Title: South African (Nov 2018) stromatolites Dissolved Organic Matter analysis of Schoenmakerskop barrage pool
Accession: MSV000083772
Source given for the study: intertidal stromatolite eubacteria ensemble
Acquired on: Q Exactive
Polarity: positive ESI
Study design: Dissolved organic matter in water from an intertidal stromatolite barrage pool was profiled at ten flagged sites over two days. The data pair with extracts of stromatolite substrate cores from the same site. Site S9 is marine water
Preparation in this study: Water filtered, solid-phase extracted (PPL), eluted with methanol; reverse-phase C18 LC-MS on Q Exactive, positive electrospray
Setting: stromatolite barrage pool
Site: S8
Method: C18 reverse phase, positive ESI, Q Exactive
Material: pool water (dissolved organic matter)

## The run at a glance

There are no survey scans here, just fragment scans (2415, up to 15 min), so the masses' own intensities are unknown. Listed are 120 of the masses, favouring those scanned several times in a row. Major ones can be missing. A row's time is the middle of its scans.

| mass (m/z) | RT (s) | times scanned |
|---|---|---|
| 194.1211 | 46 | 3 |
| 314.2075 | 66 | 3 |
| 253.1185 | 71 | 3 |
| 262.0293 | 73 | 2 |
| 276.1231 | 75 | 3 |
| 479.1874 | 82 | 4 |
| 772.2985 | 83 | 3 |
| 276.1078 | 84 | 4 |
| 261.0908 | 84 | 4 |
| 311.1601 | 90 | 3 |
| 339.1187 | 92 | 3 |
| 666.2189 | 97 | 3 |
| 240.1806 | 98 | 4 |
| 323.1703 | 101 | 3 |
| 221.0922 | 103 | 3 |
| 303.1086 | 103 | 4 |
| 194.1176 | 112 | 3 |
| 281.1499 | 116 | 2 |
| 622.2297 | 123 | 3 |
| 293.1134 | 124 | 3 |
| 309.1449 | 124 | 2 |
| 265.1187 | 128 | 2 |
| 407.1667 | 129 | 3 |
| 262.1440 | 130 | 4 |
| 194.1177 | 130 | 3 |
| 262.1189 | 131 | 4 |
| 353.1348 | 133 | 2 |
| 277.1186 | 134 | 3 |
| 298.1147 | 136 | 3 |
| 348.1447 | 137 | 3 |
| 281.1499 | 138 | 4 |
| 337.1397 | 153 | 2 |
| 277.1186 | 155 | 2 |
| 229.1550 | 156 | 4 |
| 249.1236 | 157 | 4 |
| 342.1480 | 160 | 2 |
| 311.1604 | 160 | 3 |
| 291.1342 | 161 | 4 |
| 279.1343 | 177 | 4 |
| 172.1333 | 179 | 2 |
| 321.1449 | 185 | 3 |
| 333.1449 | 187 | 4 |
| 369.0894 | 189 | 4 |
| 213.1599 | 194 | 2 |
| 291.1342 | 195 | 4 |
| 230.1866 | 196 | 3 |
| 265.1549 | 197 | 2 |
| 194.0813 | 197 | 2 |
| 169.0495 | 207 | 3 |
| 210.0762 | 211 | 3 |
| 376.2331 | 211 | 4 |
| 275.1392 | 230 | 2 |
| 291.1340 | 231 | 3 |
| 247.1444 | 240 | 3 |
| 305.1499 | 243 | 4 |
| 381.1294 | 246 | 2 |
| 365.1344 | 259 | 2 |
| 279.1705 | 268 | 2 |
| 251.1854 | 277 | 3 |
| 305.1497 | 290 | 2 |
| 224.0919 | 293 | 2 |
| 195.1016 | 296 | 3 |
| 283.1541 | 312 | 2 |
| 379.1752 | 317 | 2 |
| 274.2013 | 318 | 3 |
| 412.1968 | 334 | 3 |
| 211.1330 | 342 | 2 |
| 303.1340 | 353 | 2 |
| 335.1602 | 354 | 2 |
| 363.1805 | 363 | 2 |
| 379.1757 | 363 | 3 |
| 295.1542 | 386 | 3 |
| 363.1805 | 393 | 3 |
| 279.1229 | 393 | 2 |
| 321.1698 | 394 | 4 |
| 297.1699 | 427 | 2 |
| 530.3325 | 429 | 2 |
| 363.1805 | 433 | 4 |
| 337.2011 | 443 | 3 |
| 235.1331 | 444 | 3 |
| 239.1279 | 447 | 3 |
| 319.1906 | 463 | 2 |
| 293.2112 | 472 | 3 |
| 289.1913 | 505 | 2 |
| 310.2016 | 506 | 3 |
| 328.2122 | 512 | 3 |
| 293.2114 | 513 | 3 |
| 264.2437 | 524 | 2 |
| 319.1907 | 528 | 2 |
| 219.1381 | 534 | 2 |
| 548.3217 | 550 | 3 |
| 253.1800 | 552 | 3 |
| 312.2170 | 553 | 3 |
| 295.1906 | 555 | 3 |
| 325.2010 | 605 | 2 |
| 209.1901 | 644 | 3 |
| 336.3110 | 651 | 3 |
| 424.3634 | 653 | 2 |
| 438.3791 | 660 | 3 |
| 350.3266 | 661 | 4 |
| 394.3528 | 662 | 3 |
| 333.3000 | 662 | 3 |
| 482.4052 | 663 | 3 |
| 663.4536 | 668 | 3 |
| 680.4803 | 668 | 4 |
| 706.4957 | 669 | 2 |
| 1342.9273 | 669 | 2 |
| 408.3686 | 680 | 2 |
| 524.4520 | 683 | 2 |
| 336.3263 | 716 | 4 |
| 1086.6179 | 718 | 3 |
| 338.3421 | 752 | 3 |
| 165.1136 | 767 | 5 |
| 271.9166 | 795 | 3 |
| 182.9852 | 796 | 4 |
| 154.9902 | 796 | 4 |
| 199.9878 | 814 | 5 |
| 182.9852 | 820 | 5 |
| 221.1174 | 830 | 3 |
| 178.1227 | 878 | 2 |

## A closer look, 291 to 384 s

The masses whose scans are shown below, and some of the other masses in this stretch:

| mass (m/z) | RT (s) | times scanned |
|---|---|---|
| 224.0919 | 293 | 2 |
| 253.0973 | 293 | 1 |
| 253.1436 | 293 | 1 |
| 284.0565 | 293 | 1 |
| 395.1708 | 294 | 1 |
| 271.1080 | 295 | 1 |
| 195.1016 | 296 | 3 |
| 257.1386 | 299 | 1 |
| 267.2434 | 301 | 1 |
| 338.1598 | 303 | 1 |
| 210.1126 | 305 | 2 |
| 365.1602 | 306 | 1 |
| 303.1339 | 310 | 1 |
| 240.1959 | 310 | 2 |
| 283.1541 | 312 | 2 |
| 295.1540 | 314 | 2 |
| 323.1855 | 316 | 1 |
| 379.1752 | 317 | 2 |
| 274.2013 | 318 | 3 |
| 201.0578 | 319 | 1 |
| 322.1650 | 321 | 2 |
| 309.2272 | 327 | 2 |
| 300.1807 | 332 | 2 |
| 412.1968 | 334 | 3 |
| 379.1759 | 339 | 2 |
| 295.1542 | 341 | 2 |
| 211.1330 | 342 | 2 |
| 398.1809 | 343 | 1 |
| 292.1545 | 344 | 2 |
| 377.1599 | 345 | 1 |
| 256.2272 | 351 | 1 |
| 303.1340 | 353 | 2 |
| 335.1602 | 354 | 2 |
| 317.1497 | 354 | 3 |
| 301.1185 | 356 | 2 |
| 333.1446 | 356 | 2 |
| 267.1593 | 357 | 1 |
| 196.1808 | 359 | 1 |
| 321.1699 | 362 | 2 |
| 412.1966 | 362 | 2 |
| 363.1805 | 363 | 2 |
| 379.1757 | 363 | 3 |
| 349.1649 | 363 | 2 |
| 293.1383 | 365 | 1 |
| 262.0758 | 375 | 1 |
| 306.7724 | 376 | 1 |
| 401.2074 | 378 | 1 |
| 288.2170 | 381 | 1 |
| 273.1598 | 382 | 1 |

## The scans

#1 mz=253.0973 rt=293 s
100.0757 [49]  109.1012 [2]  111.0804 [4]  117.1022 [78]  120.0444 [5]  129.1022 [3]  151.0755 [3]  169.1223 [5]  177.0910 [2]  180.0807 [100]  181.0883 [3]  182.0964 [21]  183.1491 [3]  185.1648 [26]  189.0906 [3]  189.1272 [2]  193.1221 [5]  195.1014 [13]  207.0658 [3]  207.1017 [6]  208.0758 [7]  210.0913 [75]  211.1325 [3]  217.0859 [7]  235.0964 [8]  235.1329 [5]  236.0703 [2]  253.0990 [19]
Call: The ion is C15H13N2O2+.
Fragment ions: 253.0990 C15H13N2O2+ precursor | 210.0913 C14H12NO+ loss of HNCO | 208.0758 C14H10NO+ loss of CH3NO | 182.0964 C13H12N+ loss of C2HNO2 | 180.0807 C13H10N+ loss of C2H3NO2 | 120.0444 C7H6NO+
Ranked candidates for C15H12N2O2 [M+H]+: Oxcarbazepine, NC(=O)N1c2ccccc2CC(=O)c2ccccc21 (0.19) | Carbamazepine-10,11-epoxide, NC(=O)N1c2ccccc2C2OC2c2ccccc21 (0.14) | NC(=O)N1C2=CC3OC3C=C2C=Cc2ccccc21 (0.03) | other (0.64)

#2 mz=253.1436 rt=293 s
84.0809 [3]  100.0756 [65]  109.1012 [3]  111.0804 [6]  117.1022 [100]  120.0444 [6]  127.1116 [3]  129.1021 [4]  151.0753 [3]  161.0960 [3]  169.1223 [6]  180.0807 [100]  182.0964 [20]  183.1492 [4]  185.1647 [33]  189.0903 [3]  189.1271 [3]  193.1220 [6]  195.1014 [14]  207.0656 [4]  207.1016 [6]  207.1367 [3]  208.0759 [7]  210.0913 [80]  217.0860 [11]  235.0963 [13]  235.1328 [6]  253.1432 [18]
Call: Likely formula C14H20O4 ([M+H]+, ion C14H21O4+). Much of the strong signal is not assigned to this ion.

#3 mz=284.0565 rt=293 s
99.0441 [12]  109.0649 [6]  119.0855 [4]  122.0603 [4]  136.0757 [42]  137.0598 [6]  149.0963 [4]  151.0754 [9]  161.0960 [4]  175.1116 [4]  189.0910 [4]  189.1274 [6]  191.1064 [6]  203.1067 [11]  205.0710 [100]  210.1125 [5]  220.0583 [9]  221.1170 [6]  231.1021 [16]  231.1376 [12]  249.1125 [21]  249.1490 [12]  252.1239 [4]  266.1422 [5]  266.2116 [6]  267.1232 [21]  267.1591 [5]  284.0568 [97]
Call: Tentatively Cc1c(OCC(F)(F)F)ccnc1CS(C)(=O)=O (C10H12F3NO3S, [M+H]+). Likely class: Pyridines and derivatives. A better scan would help confirm this.
Fragment ions: 284.0568 C10H13F3NO3S+ precursor | 220.0583 C9H9F3NO2+ loss of CH4OS | 205.0710 C9H10F3NO+• | 151.0754 C9H11O2+ | 137.0598 C8H9O2+ | 136.0757 C8H10NO+ | 109.0649 C7H9O+ | 99.0441 C5H7O2+
Ranked candidates for C10H12F3NO3S [M+H]+: Cc1c(OCC(F)(F)F)ccnc1CS(C)(=O)=O (0.51) | Cc1c(OCC(F)(F)F)ccnc1CS(=O)CO (0.07) | other (0.42)

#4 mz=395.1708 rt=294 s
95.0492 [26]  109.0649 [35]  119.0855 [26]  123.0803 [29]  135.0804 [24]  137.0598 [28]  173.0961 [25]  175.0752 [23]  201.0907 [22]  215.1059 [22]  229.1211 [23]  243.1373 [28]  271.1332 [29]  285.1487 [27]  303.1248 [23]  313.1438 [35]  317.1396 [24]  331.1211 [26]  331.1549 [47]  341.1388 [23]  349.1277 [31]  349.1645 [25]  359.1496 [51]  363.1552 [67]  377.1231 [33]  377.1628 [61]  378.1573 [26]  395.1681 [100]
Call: Likely formula C20H26O8 ([M+H]+, ion C20H27O8+).
Fragment ions: 395.1681 C20H27O8+ precursor | 359.1496 C20H23O6+ loss of 2 H2O | 349.1645 C19H25O6+ loss of CH2O2 | 349.1277 C18H21O7+ loss of C2H6O | 341.1388 C20H21O5+ loss of 3 H2O | 331.1549 C19H23O5+ loss of CH2O2 + H2O | 313.1438 C19H21O4+ | 285.1487 C18H21O3+ | 271.1332 C17H19O3+ | 243.1373 C16H19O2+ | 215.1059 C14H15O2+ | 201.0907 C13H13O2+ | 175.0752 C11H11O2+ | 173.0961 C12H13O+ | 137.0598 C8H9O2+ | 135.0804 C9H11O+ | 123.0803 C8H11O+ | 119.0855 C9H11+ | 109.0649 C7H9O+ | 95.0492 C6H7O+

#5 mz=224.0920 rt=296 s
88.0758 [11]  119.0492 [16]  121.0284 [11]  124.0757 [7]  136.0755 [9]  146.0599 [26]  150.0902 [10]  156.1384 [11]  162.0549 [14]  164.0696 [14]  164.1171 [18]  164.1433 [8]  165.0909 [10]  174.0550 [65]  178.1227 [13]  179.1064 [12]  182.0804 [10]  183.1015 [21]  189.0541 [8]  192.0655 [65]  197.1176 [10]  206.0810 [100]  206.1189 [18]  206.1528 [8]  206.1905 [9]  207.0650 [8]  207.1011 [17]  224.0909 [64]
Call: Likely formula C11H13NO4 ([M+H]+, ion C11H14NO4+).
Fragment ions: 224.0909 C11H14NO4+ precursor | 207.0650 C11H11O4+ loss of NH3 | 206.0810 C11H12NO3+ loss of H2O | 192.0655 C10H10NO3+ loss of CH4O | 189.0541 C11H9O3+ loss of H2O + NH3 | 182.0804 C9H12NO3+ loss of C2H2O | 174.0550 C10H8NO2+ | 165.0909 C10H13O2+ loss of CHNO2 | 164.0696 C9H10NO2+ loss of C2H4O2 | 162.0549 C9H8NO2+ loss of C2H6O2 | 146.0599 C9H8NO+ loss of C2H6O3 | 136.0755 C8H10NO+ loss of C3H4O3 | 124.0757 C7H10NO+ | 121.0284 C7H5O2+ | 119.0492 C8H7O+ | 88.0758 C4H10NO+
Ranked candidates for C11H13NO4 [M+H]+: COC(=O)C1=CNC2OCC3(O)C=CC1C23 (0.22) | COC(=O)C(CO)N=Cc1ccc(O)cc1 (0.09) | COC(=O)C(CO)N=Cc1ccccc1O (0.05) | other (0.64)

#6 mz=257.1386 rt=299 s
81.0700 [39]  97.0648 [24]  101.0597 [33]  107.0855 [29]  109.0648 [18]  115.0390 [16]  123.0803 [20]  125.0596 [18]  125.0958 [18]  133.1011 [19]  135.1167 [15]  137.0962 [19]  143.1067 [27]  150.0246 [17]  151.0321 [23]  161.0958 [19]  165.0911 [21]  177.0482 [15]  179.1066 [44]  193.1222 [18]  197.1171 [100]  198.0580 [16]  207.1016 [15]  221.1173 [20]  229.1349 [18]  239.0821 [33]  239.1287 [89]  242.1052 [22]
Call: The ion is C13H21O5+.
Fragment ions: 221.1173 C13H17O3+ loss of 2 H2O | 207.1016 C12H15O3+ | 197.1171 C11H17O3+ loss of C2H4O2 | 193.1222 C12H17O2+ loss of CH2O2 + H2O | 179.1066 C11H15O2+ loss of C2H6O3 | 165.0911 C10H13O2+ loss of C3H8O3 | 161.0958 C11H13O+ | 143.1067 C8H15O2+ | 137.0962 C9H13O+ | 135.1167 C10H15+ | 125.0958 C8H13O+ | 125.0596 C7H9O2+ | 123.0803 C8H11O+ | 115.0390 C5H7O3+ | 109.0648 C7H9O+ | 107.0855 C8H11+ | 101.0597 C5H9O2+ | 97.0648 C6H9O+ | 81.0700 C6H9+

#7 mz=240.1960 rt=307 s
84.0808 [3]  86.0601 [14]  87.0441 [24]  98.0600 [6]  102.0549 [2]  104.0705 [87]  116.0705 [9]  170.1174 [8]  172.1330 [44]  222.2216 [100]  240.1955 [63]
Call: Likely formula C14H25NO2 ([M+H]+, ion C14H26NO2+).
Fragment ions: 240.1955 C14H26NO2+ precursor | 172.1330 C9H18NO2+ loss of C5H8 | 170.1174 C9H16NO2+ loss of C5H10 | 116.0705 C5H10NO2+ | 104.0705 C4H10NO2+ | 98.0600 C5H8NO+ | 87.0441 C4H7O2+ | 86.0601 C4H8NO+
Ranked candidates for C14H25NO2 [M+H]+: CC(C)=CCN(CC=C(C)C)CCCC(=O)O (in silico) (0.14) | other (0.86)

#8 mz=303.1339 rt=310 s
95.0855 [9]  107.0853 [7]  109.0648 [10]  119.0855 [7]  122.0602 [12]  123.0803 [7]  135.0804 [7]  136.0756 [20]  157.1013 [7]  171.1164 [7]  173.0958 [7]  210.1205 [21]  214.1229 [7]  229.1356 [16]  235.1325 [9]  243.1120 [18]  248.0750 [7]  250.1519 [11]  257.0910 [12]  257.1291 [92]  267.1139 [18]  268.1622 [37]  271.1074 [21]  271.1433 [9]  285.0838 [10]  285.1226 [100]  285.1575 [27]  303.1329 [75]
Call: Ion formula probably C16H19N2O4+.
Fragment ions: 303.1329 C16H19N2O4+ precursor | 285.1226 C16H17N2O3+ loss of H2O | 271.1074 C15H15N2O3+ loss of CH4O | 257.1291 C15H17N2O2+ loss of CH2O2 | 243.1120 C14H15N2O2+ loss of C2H4O2 | 235.1325 C14H19O3+ loss of C2N2O | 214.1229 C14H16NO+ loss of C2H3NO3 | 173.0958 C12H13O+ | 171.1164 C13H15+ | 157.1013 C12H13+ | 136.0756 C8H10NO+ | 135.0804 C9H11O+ | 123.0803 C8H11O+ | 122.0602 C7H8NO+ | 119.0855 C9H11+ | 109.0648 C7H9O+ | 107.0853 C8H11+ | 95.0855 C7H11+

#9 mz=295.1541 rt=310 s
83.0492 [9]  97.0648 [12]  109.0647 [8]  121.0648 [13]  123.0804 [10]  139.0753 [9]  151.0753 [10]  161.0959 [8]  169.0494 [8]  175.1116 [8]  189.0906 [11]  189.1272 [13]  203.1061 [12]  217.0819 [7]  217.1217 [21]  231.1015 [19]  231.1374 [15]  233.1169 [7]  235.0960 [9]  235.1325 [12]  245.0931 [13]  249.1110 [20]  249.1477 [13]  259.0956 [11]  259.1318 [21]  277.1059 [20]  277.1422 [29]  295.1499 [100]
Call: Mass differences fit H2O to 277.1422, 2 H2O to 259.1318, C2H6O to 249.1110, CH2O2 + H2O to 231.1374. By mass alone: 169.0494 C8H9O4+, 151.0753 C9H11O2+, 139.0753 C8H11O2+, 123.0804 C8H11O+, 121.0648 C8H9O+, 109.0647 C7H9O+, 97.0648 C6H9O+, 83.0492 C5H7O+.

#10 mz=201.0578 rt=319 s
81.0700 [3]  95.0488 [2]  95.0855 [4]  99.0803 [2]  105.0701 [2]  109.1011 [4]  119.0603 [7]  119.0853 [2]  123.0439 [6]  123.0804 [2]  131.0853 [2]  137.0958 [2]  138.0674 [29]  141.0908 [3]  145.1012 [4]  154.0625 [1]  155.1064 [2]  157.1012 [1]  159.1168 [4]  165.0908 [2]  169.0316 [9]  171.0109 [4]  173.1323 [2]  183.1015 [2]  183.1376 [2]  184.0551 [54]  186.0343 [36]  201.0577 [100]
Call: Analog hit: Tolmesoxide | COc1cc(C)c([S+](C)[O-])cc1OC | [M+H]+ | delta -14.0157 | -CH2. Likely C9H12O3S, observed as [M+H]+. The scaffold is a hypothesis.
Fragment ions: 201.0577 C9H13O3S+ precursor | 186.0343 C8H10O3S+• | 184.0551 C9H12O2S+• | 171.0109 C7H7O3S+ loss of C2H6 | 169.0316 C8H9O2S+ loss of CH4O | 138.0674 C8H10O2+• | 123.0439 C7H7O2+ loss of C2H6OS | 95.0488 C6H7O+ | 81.0700 C6H9+

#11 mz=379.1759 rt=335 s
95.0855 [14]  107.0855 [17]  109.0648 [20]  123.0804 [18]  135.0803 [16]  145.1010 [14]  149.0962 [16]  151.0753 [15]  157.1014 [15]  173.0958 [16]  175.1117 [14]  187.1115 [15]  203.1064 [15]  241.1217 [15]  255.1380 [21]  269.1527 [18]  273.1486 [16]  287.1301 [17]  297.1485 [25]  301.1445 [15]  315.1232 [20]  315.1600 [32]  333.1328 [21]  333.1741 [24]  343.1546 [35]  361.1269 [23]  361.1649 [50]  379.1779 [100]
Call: Mass differences fit H2O to 361.1649, 2 H2O to 343.1546, C2H6O to 333.1328, CH2O2 + H2O to 315.1600. By mass alone: 157.1014 C12H13+, 151.0753 C9H11O2+, 149.0962 C10H13O+, 145.1010 C11H13+, 135.0803 C9H11O+, 123.0804 C8H11O+, 109.0648 C7H9O+, 107.0855 C8H11+, 95.0855 C7H11+.

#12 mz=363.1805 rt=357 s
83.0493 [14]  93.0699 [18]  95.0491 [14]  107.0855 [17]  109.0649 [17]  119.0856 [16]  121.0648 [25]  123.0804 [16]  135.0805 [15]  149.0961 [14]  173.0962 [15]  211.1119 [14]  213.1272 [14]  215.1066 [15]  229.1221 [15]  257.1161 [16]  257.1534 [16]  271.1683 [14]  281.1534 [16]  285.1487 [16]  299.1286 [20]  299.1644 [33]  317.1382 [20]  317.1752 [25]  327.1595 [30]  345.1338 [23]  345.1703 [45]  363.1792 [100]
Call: The ion is C20H27O6+. A better scan would help confirm this.
Fragment ions: 363.1792 C20H27O6+ precursor | 345.1703 C20H25O5+ loss of H2O | 327.1595 C20H23O4+ loss of 2 H2O | 317.1752 C19H25O4+ loss of CH2O2 | 317.1382 C18H21O5+ loss of C2H6O | 299.1644 C19H23O3+ loss of CH2O2 + H2O | 299.1286 C18H19O4+ | 285.1487 C18H21O3+ loss of C2H6O3 | 281.1534 C19H21O2+ | 271.1683 C18H23O2+ loss of C2H4O4 | 257.1534 C17H21O2+ | 229.1221 C15H17O2+ | 215.1066 C14H15O2+ | 213.1272 C15H17O+ | 211.1119 C15H15O+ | 173.0962 C12H13O+ | 149.0961 C10H13O+ | 135.0805 C9H11O+ | 123.0804 C8H11O+ | 121.0648 C8H9O+ | 119.0856 C9H11+ | 109.0649 C7H9O+ | 107.0855 C8H11+ | 95.0491 C6H7O+ | 93.0699 C7H9+ | 83.0493 C5H7O+

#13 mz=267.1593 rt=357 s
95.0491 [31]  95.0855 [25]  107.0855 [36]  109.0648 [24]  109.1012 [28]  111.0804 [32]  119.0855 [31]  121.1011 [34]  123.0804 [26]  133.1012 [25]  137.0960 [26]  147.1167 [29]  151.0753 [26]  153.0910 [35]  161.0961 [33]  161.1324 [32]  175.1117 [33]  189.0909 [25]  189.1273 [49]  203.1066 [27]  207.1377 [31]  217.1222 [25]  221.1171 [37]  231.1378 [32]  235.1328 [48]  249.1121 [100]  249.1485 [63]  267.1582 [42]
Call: Likely formula C15H22O4 ([M+H]+, ion C15H23O4+).
Fragment ions: 267.1582 C15H23O4+ precursor | 249.1485 C15H21O3+ loss of H2O | 235.1328 C14H19O3+ loss of CH4O | 231.1378 C15H19O2+ loss of 2 H2O | 221.1171 C13H17O3+ loss of C2H6O | 217.1222 C14H17O2+ | 207.1377 C13H19O2+ loss of C2H4O2 | 203.1066 C13H15O2+ | 189.1273 C13H17O+ loss of C2H6O3 | 189.0909 C12H13O2+ | 175.1117 C12H15O+ loss of C3H8O3 | 161.1324 C12H17+ | 161.0961 C11H13O+ | 153.0910 C9H13O2+ | 151.0753 C9H11O2+ | 147.1167 C11H15+ | 137.0960 C9H13O+ | 123.0804 C8H11O+ | 119.0855 C9H11+ | 111.0804 C7H11O+ | 109.1012 C8H13+ | 109.0648 C7H9O+ | 107.0855 C8H11+ | 95.0855 C7H11+ | 95.0491 C6H7O+
Ranked candidates: CC1=COC2OC3(C)CCC4C(C)CCC1C24OO3 as [M+H]+ (0.14) | Deoxyartemisinin, CC1CCC2C(C)C(=O)OC3OC4(C)CCC1C32O4 as [M+H]+ (0.04) | Dihydroartemisinin, CC1CCC2C(C)C(O)OC3OC4(C)CCC1C32OO4 as [M+H-H2O]+ (0.04) | other (0.78)

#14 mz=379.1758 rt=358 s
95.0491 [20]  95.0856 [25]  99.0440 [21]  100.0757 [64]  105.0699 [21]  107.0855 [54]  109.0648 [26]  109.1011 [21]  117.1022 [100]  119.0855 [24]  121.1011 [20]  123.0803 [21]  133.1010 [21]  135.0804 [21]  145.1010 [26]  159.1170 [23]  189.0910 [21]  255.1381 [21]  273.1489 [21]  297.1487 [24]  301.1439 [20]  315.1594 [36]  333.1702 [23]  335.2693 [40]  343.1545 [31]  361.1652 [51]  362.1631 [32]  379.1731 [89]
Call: Likely formula C20H26O7 ([M+H]+, ion C20H27O7+).
Fragment ions: 379.1731 C20H27O7+ precursor | 361.1652 C20H25O6+ loss of H2O | 343.1545 C20H23O5+ loss of 2 H2O | 333.1702 C19H25O5+ loss of CH2O2 | 315.1594 C19H23O4+ loss of CH2O2 + H2O | 301.1439 C18H21O4+ loss of C2H6O3 | 297.1487 C19H21O3+ | 273.1489 C17H21O3+ | 255.1381 C17H19O2+ | 189.0910 C12H13O2+ | 159.1170 C12H15+ | 145.1010 C11H13+ | 135.0804 C9H11O+ | 123.0803 C8H11O+ | 119.0855 C9H11+ | 109.1011 C8H13+ | 109.0648 C7H9O+ | 107.0855 C8H11+ | 105.0699 C8H9+ | 99.0440 C5H7O2+ | 95.0856 C7H11+ | 95.0491 C6H7O+

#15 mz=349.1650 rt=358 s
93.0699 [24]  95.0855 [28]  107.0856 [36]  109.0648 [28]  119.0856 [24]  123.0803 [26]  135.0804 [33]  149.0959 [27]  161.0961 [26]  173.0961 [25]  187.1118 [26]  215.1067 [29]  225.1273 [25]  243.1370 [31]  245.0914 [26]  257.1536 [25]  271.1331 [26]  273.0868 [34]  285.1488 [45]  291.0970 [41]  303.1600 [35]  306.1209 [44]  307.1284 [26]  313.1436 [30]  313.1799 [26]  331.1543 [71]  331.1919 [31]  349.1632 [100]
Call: Likely formula C19H24O6 ([M+H]+, ion C19H25O6+).
Fragment ions: 349.1632 C19H25O6+ precursor | 331.1543 C19H23O5+ loss of H2O | 313.1436 C19H21O4+ loss of 2 H2O | 303.1600 C18H23O4+ loss of CH2O2 | 285.1488 C18H21O3+ loss of CH2O2 + H2O | 271.1331 C17H19O3+ loss of C2H6O3 | 257.1536 C17H21O2+ loss of C2H4O4 | 243.1370 C16H19O2+ | 225.1273 C16H17O+ | 215.1067 C14H15O2+ | 187.1118 C13H15O+ | 173.0961 C12H13O+ | 161.0961 C11H13O+ | 149.0959 C10H13O+ | 135.0804 C9H11O+ | 123.0803 C8H11O+ | 119.0856 C9H11+ | 109.0648 C7H9O+ | 107.0856 C8H11+ | 95.0855 C7H11+ | 93.0699 C7H9+
Ranked candidates for C19H24O6 [M+H]+: Eurycomalactone, CC1=CC(=O)C(O)C2(C)C1CC(=O)C1(C)C3C(=O)OC(C3C)C(O)C12 (0.43) | other (0.57)

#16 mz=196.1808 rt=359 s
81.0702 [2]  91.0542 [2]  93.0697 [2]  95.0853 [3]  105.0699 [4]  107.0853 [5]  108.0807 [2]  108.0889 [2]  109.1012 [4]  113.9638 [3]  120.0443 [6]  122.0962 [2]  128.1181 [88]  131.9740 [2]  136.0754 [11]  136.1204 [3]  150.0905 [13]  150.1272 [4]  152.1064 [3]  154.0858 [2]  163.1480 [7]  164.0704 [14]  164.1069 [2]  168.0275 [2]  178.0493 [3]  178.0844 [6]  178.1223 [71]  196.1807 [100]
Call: Mass differences fit C5H8 to 128.1181. By mass alone: 128.1181 C6H14N3+, 107.0853 C8H11+.

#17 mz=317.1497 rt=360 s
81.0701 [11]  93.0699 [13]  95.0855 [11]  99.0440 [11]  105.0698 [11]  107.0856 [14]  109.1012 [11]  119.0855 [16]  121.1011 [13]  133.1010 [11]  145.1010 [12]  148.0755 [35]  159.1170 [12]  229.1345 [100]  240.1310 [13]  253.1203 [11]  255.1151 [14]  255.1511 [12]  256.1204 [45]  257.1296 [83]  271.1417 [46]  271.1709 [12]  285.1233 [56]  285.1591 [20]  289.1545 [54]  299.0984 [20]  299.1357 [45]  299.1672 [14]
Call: Mass differences fit CO to 289.1545, CH4O to 285.1233. By mass alone: 159.1170 C12H15+, 145.1010 C11H13+, 119.0855 C9H11+, 109.1012 C8H13+, 107.0856 C8H11+, 105.0698 C8H9+, 99.0440 C5H7O2+, 95.0855 C7H11+, 93.0699 C7H9+, 81.0701 C6H9+.

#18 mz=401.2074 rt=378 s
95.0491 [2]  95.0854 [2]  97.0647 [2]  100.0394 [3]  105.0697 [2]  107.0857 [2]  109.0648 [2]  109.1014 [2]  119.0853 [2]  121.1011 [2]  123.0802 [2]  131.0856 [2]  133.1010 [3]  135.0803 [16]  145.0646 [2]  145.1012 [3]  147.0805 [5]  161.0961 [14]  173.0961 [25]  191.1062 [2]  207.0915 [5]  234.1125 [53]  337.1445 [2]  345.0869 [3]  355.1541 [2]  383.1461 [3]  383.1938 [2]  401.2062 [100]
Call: Ion formula probably C22H29N2O5+.
Fragment ions: 401.2062 C22H29N2O5+ precursor | 234.1125 C13H16NO3+ | 207.0915 C14H11N2+ | 173.0961 C12H13O+ | 161.0961 C11H13O+ | 147.0805 C10H11O+ | 145.1012 C11H13+ | 135.0803 C9H11O+ | 123.0802 C8H11O+ | 119.0853 C9H11+ | 109.0648 C7H9O+ | 107.0857 C8H11+ | 100.0394 C4H6NO2+

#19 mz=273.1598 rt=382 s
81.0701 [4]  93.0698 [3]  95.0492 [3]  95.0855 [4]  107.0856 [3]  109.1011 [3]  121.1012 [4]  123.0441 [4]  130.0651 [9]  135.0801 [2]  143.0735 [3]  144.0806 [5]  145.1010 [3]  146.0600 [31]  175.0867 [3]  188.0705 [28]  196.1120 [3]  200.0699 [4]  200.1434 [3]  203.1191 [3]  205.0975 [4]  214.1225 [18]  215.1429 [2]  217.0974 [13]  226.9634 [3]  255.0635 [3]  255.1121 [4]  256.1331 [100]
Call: Likely formula C16H20N2O2 ([M+H]+, ion C16H21N2O2+). Likely class: Indoles and derivatives.
Fragment ions: 256.1331 C16H18NO2+ loss of NH3 | 217.0974 C12H13N2O2+ loss of C4H8 | 214.1225 C14H16NO+ loss of C2H5NO | 205.0975 C11H13N2O2+ loss of C5H8 | 188.0705 C11H10NO2+ loss of C5H11N | 146.0600 C9H8NO+ | 144.0806 C10H10N+ | 130.0651 C9H8N+ | 95.0855 C7H11+ | 81.0701 C6H9+
Ranked candidates for C16H20N2O2 [M+H]+: CC(C)=CCc1cccc2[nH]cc(CC(N)C(=O)O)c12 (0.19) | R-n-dmat, C=CC(C)(C)n1cc(CC(N)C(=O)O)c2ccccc21 (0.12) | 2-amino-3-[1-(3-methylbut-2-enyl)indol-3-yl]propanoic acid, CC(C)=CCn1cc(CC(N)C(=O)O)c2ccccc21 (0.04) | 7-(3-methylbut-2-enyl)-tryptophan, CC(C)=CCc1cccc2c(CC(N)C(=O)O)c[nH]c12 (0.04) | CC(C)=CCc1ccc2c(CC(N)C(=O)O)c[nH]c2c1 (0.04) | other (0.57)

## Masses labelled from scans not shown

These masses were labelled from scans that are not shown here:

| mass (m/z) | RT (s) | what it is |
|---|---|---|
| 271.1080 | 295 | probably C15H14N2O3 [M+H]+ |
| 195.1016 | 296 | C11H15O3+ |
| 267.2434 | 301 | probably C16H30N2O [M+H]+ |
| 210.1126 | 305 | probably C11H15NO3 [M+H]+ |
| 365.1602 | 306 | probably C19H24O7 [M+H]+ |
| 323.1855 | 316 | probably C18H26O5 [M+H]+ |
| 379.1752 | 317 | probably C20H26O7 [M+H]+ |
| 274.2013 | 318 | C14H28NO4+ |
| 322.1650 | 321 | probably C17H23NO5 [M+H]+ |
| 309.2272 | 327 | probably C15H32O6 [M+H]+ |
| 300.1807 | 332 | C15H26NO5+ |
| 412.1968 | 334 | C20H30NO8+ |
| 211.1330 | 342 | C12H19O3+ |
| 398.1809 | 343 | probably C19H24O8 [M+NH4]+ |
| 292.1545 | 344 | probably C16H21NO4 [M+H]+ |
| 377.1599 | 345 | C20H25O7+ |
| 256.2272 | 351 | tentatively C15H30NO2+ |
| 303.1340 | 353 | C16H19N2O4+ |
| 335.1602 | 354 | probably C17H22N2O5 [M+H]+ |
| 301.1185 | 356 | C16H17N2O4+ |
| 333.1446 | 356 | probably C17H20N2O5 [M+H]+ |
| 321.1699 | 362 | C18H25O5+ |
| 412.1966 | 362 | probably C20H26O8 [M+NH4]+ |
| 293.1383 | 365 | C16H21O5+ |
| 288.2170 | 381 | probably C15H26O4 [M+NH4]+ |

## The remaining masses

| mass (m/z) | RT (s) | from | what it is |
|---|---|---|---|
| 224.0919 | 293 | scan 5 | probably C11H13NO4 [M+H]+ |
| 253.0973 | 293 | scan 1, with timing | probably [M+H-H2O]+ of the molecule that gives 271.1080 (C15H14N2O3) |
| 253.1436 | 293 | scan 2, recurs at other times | probably C14H20O4 [M+H]+ (the spectrum may be mixed) (perhaps background, or a peak's tail) |
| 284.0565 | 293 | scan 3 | tentatively Cc1c(OCC(F)(F)F)ccnc1CS(C)(=O)=O, C10H12F3NO3S [M+H]+ |
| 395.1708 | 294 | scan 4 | probably C20H26O8 [M+H]+ |
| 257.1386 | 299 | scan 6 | C13H21O5+ |
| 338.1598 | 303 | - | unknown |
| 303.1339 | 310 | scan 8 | tentatively C16H19N2O4+ |
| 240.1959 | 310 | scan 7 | probably C14H25NO2 [M+H]+ |
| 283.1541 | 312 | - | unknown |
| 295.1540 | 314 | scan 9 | unknown |
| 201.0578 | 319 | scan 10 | probably C9H12O3S [M+H]+ |
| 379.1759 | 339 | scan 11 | unknown |
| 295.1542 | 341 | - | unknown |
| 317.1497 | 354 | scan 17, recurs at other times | unknown (perhaps background, or a peak's tail) |
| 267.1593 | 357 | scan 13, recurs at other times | probably C15H22O4 [M+H]+ (perhaps background, or a peak's tail) |
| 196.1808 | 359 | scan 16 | unknown |
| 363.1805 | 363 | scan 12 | probably C20H27O6+ |
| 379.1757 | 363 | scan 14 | probably C20H26O7 [M+H]+ |
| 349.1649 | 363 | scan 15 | probably C19H24O6 [M+H]+ |
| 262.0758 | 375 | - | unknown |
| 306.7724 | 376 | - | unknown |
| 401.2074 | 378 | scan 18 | tentatively C22H29N2O5+ |
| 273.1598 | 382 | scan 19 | probably C16H20N2O2 [M+H]+ |

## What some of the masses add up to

- At 295 s, 2 masses probably come from one molecule, C15H14N2O3: 271.1080 [M+H]+ and 253.0973 [M+H-H2O]+.